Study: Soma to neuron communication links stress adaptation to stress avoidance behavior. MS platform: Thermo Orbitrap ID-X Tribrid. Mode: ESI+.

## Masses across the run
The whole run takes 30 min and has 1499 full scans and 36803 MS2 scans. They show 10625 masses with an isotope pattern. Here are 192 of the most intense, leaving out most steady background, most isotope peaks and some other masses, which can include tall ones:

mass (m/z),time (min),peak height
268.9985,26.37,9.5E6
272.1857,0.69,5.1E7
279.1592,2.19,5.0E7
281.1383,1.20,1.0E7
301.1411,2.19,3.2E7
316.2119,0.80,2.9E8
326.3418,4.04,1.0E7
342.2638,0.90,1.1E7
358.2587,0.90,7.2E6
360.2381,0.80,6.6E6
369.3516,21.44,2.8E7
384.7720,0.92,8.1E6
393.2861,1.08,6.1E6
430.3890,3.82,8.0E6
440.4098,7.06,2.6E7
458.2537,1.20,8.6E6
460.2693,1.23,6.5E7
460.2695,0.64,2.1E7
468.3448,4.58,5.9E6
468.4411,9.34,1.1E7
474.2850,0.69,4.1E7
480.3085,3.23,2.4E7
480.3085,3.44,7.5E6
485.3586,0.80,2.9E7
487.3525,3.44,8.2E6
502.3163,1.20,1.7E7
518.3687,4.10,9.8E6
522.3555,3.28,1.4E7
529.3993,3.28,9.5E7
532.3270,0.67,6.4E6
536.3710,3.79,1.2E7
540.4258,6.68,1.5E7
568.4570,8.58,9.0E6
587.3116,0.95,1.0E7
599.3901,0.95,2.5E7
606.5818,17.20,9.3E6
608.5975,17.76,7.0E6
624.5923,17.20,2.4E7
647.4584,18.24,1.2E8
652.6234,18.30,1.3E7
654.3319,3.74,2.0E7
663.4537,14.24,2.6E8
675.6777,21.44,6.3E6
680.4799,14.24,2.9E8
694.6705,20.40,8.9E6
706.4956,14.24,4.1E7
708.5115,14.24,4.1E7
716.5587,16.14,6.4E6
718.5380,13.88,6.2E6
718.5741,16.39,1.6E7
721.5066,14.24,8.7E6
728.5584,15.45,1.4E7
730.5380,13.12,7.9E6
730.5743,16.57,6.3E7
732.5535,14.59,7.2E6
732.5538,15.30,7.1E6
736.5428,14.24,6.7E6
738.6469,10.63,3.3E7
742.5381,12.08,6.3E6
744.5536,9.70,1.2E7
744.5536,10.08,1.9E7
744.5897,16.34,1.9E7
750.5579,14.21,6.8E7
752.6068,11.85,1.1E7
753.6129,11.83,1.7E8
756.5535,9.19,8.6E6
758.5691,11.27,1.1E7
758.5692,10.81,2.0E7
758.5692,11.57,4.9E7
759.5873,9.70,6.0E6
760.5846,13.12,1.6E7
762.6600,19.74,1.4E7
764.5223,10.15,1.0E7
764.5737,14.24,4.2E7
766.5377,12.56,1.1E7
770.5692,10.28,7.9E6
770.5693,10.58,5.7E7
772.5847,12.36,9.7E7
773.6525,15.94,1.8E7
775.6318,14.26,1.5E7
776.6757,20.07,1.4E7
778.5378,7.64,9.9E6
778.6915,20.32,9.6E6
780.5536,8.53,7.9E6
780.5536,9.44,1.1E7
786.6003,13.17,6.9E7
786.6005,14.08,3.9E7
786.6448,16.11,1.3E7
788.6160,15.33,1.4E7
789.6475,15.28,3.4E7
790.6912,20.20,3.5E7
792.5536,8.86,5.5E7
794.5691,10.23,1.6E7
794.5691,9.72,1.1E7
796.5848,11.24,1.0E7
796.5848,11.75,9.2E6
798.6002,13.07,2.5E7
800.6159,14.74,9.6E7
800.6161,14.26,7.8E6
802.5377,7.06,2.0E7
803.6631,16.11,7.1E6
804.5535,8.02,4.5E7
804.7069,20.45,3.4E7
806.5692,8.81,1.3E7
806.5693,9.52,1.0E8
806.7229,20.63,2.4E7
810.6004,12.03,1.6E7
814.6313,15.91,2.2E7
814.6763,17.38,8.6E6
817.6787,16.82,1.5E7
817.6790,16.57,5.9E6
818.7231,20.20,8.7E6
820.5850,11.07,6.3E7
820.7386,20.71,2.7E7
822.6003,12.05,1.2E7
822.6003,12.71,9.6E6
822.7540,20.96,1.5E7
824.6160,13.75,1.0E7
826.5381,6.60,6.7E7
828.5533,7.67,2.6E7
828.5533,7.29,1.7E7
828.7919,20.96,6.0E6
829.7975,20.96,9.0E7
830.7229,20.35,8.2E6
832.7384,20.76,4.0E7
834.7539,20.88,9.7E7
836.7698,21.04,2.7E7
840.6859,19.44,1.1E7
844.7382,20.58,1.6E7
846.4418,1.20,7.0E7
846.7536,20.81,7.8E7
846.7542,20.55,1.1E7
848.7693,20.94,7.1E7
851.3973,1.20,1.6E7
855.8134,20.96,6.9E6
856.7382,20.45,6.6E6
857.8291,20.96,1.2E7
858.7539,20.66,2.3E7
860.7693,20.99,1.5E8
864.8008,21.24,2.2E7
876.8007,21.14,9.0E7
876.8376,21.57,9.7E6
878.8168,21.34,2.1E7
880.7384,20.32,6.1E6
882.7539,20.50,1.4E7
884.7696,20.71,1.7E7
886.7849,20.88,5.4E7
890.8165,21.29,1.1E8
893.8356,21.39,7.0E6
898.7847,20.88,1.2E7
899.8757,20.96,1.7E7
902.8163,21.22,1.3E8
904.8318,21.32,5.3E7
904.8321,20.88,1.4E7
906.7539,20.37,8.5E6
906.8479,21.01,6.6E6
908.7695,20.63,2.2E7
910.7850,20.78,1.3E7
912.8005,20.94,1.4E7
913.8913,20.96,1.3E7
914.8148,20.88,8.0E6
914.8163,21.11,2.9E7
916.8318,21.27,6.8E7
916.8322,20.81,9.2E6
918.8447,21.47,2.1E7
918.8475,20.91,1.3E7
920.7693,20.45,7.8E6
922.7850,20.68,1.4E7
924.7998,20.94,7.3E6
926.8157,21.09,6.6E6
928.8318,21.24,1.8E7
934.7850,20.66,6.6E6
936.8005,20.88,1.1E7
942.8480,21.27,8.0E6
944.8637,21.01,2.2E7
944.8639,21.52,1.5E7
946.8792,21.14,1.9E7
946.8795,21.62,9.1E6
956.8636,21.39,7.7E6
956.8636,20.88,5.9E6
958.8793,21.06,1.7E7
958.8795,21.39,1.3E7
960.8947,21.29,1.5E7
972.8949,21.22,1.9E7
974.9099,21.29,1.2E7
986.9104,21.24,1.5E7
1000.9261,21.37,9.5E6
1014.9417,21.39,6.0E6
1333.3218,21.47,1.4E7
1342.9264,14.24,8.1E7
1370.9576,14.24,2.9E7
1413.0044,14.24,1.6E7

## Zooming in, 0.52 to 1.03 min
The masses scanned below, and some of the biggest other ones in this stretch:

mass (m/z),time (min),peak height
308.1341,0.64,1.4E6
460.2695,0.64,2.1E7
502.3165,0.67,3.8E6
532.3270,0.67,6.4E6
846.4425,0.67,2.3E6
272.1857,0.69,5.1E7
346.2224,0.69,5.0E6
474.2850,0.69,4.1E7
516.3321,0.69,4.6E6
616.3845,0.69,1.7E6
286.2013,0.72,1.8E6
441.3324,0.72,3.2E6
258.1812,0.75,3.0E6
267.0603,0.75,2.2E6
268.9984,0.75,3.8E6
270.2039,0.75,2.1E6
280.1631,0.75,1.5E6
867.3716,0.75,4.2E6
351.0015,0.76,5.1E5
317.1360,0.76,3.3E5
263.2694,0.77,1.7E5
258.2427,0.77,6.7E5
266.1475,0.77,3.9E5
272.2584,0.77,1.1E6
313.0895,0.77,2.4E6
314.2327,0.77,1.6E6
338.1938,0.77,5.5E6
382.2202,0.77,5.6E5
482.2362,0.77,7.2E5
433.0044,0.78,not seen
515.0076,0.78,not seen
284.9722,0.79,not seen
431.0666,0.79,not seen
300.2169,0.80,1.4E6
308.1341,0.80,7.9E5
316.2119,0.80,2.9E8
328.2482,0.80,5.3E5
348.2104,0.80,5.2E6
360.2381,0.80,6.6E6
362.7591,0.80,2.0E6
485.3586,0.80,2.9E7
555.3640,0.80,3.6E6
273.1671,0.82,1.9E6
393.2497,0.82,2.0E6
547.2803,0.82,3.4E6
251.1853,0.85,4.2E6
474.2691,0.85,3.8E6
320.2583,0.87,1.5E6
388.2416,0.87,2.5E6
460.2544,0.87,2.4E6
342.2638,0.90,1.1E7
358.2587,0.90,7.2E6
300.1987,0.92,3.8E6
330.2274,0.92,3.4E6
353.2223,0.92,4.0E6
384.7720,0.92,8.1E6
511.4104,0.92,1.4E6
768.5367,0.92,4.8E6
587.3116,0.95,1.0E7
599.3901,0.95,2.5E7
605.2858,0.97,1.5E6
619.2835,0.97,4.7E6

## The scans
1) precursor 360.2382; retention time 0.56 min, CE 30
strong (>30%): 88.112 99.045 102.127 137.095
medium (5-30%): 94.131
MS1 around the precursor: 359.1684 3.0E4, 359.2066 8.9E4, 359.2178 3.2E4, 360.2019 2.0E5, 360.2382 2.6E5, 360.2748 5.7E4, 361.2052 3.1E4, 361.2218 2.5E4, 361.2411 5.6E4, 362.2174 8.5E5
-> Tentative composition C18H34NO6+. The spectrum may be mixed.

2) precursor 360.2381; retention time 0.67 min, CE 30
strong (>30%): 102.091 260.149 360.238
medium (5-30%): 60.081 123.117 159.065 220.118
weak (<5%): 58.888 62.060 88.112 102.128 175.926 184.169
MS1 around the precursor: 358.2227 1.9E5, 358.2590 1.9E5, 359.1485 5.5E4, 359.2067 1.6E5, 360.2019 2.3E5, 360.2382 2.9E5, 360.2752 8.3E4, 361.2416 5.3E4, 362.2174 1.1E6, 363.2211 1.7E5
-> Ion formula C18H34NO6+; adduct and structure open.

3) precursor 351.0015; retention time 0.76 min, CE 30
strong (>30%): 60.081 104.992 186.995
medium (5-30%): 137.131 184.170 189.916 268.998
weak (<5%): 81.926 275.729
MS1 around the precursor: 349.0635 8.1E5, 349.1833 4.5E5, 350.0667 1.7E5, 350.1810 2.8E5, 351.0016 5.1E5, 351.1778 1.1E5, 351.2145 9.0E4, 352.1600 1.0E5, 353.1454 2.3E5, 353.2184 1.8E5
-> Likely salt cluster ion: C8H12O8Na5+.

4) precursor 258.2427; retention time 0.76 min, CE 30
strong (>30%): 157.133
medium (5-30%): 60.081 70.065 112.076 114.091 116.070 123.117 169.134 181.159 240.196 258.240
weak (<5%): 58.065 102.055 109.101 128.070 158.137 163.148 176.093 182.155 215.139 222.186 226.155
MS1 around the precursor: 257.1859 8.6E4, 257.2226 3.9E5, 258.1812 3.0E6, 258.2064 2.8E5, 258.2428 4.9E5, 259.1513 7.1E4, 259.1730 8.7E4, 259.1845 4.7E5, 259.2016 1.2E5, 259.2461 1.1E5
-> Tentative composition C15H32NO2+. This scan alone may not settle the call. The spectrum may be mixed.

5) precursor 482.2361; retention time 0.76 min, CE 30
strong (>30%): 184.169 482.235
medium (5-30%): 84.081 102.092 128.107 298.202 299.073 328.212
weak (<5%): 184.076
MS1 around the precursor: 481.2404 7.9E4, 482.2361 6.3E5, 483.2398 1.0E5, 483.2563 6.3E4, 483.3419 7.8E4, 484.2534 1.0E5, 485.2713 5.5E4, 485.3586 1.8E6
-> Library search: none. No confident formula. Fragments with one fitting formula: 128.107 C7H14NO+, 102.092 C5H12NO+, 84.081 C5H10N+.

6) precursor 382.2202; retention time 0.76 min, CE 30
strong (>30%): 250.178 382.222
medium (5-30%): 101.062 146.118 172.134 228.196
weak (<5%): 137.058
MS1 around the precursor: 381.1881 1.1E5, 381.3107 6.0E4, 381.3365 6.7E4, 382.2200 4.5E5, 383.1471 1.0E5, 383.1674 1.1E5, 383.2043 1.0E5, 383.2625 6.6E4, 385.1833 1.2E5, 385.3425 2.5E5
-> Ion formula C18H33NNaO6+; adduct and structure open. Another ion of the same compound would help confirm this.

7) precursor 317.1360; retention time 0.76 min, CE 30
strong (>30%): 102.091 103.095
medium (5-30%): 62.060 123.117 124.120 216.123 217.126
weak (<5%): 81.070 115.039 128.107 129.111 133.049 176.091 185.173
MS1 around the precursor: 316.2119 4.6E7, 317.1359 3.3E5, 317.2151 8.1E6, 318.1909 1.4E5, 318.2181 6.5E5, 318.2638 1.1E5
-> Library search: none. No confident formula. Fragments with one fitting formula: 123.117 C9H15+, 102.091 C5H12NO+, 62.060 C2H8NO+. The spectrum may be mixed.

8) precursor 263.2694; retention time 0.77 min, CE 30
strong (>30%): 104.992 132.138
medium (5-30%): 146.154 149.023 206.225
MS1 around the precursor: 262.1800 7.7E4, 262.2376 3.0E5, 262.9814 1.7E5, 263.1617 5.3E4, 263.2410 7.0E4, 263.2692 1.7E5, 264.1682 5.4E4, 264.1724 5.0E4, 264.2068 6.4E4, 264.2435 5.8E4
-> Possibly a dimer of the ion at 132.138. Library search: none. No confident formula. Fragments with one fitting formula: 146.154 C8H20NO+, 132.138 C7H18NO+. The spectrum may be mixed.

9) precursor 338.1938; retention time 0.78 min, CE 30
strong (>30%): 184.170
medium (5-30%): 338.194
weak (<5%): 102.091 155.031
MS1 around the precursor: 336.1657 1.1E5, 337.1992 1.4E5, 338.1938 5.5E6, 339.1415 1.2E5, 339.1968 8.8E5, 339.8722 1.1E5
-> Tentatively COC(=O)CCC(=O)OCCN1C(C)(C)CC(O)CC1(C)C or a related isomer (C16H29NO5, [M+Na]+). Another ion of the same compound would help confirm this.

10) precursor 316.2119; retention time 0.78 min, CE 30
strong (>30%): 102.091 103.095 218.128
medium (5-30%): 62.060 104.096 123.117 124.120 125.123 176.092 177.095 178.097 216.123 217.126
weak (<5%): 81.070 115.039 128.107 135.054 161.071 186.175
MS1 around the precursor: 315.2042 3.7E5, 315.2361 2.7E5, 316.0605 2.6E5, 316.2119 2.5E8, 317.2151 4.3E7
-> Tentative composition C16H30NO5+.

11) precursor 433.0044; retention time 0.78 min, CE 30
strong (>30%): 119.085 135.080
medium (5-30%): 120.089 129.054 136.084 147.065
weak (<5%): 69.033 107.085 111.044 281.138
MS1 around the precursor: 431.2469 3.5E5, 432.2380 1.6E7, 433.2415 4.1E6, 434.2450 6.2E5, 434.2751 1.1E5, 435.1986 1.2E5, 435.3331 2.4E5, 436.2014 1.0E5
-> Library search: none. Candidate ion formulas, none certain: C10H15N2O13P2+, score 0.75; C12H15KN2O11P+, score 0.12. The first would be C10H14N2O13P2 as [M+H]+. Fragments with one fitting formula: 147.065 C6H11O4+, 135.080 C9H11O+, 129.054 C6H9O3+, 119.085 C9H11+.

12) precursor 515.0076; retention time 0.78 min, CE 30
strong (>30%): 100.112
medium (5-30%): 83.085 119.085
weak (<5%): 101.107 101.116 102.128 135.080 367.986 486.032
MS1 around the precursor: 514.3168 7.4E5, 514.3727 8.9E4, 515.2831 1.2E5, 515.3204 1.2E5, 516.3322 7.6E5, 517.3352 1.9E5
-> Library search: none. No confident formula. Fragments with one fitting formula: 119.085 C9H11+, 100.112 C6H14N+, 83.085 C6H11+.

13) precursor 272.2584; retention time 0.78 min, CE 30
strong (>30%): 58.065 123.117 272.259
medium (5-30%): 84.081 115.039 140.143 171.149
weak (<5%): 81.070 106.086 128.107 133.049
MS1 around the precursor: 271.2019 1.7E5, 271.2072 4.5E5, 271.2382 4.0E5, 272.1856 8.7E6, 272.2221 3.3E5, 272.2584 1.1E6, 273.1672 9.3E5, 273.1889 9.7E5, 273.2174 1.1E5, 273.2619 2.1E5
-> Ion C16H34NO2+, likely [M+H]+ of C16H33NO2; structure open. The spectrum may be mixed.

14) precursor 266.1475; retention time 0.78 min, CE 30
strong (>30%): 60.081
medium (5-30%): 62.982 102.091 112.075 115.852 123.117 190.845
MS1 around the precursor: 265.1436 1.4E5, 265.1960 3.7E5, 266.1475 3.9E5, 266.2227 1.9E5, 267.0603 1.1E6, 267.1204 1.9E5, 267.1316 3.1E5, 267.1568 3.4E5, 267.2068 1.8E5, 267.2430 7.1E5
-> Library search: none. No confident formula. Fragments with one fitting formula: 112.075 C6H10NO+, 102.091 C5H12NO+, 60.081 C3H10N+. The spectrum may be mixed.

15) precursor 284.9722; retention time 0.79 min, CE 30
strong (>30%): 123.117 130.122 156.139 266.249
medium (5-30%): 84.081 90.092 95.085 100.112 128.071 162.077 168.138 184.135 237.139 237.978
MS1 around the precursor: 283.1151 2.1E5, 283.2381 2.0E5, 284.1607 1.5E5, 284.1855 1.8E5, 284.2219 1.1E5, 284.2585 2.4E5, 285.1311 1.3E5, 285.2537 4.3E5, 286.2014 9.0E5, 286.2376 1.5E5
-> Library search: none. No confident formula.

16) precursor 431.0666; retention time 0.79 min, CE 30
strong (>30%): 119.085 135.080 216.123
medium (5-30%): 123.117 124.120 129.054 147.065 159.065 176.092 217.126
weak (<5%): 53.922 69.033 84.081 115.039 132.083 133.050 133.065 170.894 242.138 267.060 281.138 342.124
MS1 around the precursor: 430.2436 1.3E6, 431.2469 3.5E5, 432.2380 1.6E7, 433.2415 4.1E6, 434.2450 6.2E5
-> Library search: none. No confident formula. Fragments with one fitting formula: 159.065 C7H11O4+, 135.080 C9H11O+, 129.054 C6H9O3+, 123.117 C9H15+, 119.085 C9H11+.

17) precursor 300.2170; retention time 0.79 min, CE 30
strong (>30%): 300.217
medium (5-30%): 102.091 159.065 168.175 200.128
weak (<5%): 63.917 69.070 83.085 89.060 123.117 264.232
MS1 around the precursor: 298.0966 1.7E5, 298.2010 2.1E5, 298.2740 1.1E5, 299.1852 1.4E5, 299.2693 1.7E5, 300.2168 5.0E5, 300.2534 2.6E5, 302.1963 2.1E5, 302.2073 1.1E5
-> Tentative composition C16H30NO4+.

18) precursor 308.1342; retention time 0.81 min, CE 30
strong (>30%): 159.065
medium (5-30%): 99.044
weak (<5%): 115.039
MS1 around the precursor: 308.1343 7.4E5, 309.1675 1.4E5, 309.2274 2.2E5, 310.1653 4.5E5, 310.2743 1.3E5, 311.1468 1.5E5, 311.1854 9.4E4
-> Ion C12H22NO8+, likely [M+NH4]+ of C12H18O8; structure open.
Possible structures for C12H18O8 [M+NH4]+ (probability):
- 2,3-diacetyloxypropyl 2-acetyloxypropanoate, CC(=O)OCC(COC(=O)C(C)OC(C)=O)OC(C)=O: 0.11
- 2-(3-acetyloxypropanoyloxy)ethyl 3-acetyloxypropanoate, CC(=O)OCCC(=O)OCCOC(=O)CCOC(C)=O: 0.08
- CC(=O)OCC(COC(C)=O)OC(=O)C(C)OC(C)=O (in silico): 0.03
- 5-(1,3-diacetyloxypropan-2-yloxy)-5-oxopentanoic acid, CC(=O)OCC(COC(C)=O)OC(=O)CCCC(=O)O: 0.03
- not listed: 0.75

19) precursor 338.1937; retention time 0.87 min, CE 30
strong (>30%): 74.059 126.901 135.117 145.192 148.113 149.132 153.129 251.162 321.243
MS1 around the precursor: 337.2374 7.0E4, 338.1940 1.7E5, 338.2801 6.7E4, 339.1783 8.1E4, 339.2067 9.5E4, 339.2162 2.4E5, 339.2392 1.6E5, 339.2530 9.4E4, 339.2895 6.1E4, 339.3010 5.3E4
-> Tentatively COC(=O)CCC(=O)OCCN1C(C)(C)CC(O)CC1(C)C (C16H29NO5, [M+Na]+). Another ion of the same compound would help confirm this.

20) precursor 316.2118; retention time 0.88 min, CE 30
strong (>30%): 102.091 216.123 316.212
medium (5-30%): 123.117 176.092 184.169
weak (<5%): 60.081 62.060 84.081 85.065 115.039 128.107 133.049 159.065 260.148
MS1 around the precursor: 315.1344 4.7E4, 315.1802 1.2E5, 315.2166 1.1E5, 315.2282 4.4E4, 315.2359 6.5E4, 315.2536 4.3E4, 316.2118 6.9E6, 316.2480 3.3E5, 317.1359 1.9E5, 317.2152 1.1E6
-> Tentatively COC(=O)CCC(=O)OCCN1C(C)(C)CC(O)CC1(C)C or a related isomer (C16H29NO5, [M+H]+).
Possible structures for C16H29NO5 [M+H]+ (probability):
- COC(=O)CCC(=O)OCCN1C(C)(C)CC(O)CC1(C)C: 0.33
- C=C(CC(=O)OC)OOCCN1C(C)(C)CC(O)CC1(C)C: 0.13
- CC1(C)CC(O)CC(C)(C)N1CCOC(=O)CCCC(=O)O (in silico): 0.04
- not listed: 0.50

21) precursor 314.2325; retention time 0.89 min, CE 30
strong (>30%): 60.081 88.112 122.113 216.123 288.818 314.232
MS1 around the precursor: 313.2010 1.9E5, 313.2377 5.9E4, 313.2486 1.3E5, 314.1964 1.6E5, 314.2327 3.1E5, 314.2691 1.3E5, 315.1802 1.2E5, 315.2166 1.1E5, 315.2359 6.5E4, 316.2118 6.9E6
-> Tentative composition C17H32NO4+. The spectrum may be mixed.

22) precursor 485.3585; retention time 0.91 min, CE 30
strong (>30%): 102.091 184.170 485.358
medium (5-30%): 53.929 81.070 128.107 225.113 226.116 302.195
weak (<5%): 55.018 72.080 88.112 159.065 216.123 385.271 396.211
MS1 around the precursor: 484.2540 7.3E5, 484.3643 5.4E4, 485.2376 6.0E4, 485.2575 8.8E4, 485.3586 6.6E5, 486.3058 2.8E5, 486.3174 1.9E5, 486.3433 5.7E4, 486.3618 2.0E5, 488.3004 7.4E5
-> Ion C26H49N2O6+, likely [M+H]+ of C26H48N2O6; structure open.
Possible structures for C26H48N2O6 [M+H]+ (probability):
- CC1(C)CC(OC(=O)CCC(=O)OC2CC(C)(C)N(CCO)C(C)(C)C2)CC(C)(C)N1CCO: 0.18
- CCON1C(C)(C)CC(OC(=O)CCC(=O)OC2CC(C)(C)N(OCC)C(C)(C)C2)CC1(C)C: 0.08
- not listed: 0.74

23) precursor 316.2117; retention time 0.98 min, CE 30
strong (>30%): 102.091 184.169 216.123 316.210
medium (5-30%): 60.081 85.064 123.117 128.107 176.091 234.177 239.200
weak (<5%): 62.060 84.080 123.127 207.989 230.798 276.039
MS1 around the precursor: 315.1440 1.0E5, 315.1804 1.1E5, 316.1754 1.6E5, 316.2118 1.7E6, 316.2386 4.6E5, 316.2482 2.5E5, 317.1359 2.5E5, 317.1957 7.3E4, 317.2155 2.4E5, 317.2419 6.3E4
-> Tentatively COC(=O)CCC(=O)OCCN1C(C)(C)CC(O)CC1(C)C or a related isomer (C16H29NO5, [M+H]+).
Possible structures for C16H29NO5 [M+H]+ (probability):
- COC(=O)CCC(=O)OCCN1C(C)(C)CC(O)CC1(C)C: 0.33
- C=C(CC(=O)OC)OOCCN1C(C)(C)CC(O)CC1(C)C: 0.13
- CC1(C)CC(O)CC(C)(C)N1CCOC(=O)CCCC(=O)O (in silico): 0.04
- not listed: 0.50

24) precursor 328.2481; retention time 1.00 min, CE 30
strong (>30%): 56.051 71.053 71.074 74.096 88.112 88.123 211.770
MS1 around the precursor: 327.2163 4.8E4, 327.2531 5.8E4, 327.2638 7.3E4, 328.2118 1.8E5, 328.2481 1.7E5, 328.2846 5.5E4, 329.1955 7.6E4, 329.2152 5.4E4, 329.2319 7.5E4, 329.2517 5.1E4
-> Ion formula C18H34NO4+; adduct and structure open. This scan alone may not settle the call. The spectrum may be mixed.

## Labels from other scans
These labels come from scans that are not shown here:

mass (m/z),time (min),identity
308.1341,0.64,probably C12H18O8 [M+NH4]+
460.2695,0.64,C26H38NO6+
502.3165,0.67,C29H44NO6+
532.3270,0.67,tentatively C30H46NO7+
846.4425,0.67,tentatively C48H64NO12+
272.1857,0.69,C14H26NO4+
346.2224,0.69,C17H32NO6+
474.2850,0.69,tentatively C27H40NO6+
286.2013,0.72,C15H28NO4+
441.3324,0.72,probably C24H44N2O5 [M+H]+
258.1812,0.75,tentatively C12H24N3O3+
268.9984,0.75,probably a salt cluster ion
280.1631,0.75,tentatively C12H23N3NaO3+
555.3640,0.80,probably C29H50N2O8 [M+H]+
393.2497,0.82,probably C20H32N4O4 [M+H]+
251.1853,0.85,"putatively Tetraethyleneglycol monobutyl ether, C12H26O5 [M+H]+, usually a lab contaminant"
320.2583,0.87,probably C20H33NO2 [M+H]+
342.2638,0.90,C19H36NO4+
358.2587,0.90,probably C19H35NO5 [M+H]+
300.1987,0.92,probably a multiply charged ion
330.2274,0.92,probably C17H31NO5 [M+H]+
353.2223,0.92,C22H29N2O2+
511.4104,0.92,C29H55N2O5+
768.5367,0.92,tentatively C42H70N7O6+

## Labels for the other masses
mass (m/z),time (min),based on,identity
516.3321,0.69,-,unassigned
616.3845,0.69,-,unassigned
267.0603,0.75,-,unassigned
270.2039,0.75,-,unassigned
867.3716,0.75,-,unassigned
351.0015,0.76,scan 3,probably a salt cluster ion
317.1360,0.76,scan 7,unassigned
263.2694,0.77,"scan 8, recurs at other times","unassigned (perhaps background, or a peak's tail)"
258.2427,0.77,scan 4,tentatively C15H32NO2+ (the spectrum may be mixed)
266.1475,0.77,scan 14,unassigned
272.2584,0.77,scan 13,probably C16H33NO2 [M+H]+ (the spectrum may be mixed)
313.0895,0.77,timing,probably [M+Na]+ of the molecule that gives 308.1341 (C12H18O8)
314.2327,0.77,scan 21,tentatively C17H32NO4+ (the spectrum may be mixed)
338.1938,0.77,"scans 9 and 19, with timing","probably [M+Na]+ of the molecule that gives 316.2119 (tentatively COC(=O)CCC(=O)OCCN1C(C)(C)CC(O)CC1(C)C or an isomer), usually a lab contaminant"
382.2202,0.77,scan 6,probably C18H33NNaO6+
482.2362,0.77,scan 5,unassigned
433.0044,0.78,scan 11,unassigned
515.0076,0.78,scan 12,unassigned
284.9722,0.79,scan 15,unassigned
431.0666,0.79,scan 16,unassigned
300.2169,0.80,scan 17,tentatively C16H30NO4+
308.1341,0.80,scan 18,probably C12H18O8 [M+NH4]+
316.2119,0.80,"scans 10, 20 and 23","tentatively COC(=O)CCC(=O)OCCN1C(C)(C)CC(O)CC1(C)C or an isomer, C16H29NO5 [M+H]+, usually a lab contaminant"
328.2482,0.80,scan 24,probably C18H34NO4+ (the spectrum may be mixed)
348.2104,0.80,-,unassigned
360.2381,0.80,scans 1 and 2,tentatively C18H34NO6+ (the spectrum may be mixed)
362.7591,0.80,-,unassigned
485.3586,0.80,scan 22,probably C26H48N2O6 [M+H]+
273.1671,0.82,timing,"probably [M+Na]+ of the molecule that gives 251.1853 (putatively Tetraethyleneglycol monobutyl ether), usually a lab contaminant"
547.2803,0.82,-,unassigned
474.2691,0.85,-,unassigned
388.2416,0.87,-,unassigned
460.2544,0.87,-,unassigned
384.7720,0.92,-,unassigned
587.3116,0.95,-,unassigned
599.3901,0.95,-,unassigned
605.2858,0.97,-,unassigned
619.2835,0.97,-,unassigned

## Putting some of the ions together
- At 0.80 min, 2 masses probably come from one molecule, tentatively COC(=O)CCC(=O)OCCN1C(C)(C)CC(O)CC1(C)C or an isomer (C16H29NO5), usually a lab contaminant: 316.2119 [M+H]+ and 338.1938 [M+Na]+.
- At 0.80 min, 2 masses probably come from one molecule, C12H18O8: 308.1341 [M+NH4]+ and 313.0895 [M+Na]+.
- At 0.85 min, 2 masses probably come from one molecule, putatively Tetraethyleneglycol monobutyl ether (C12H26O5), usually a lab contaminant: 251.1853 [M+H]+ and 273.1671 [M+Na]+.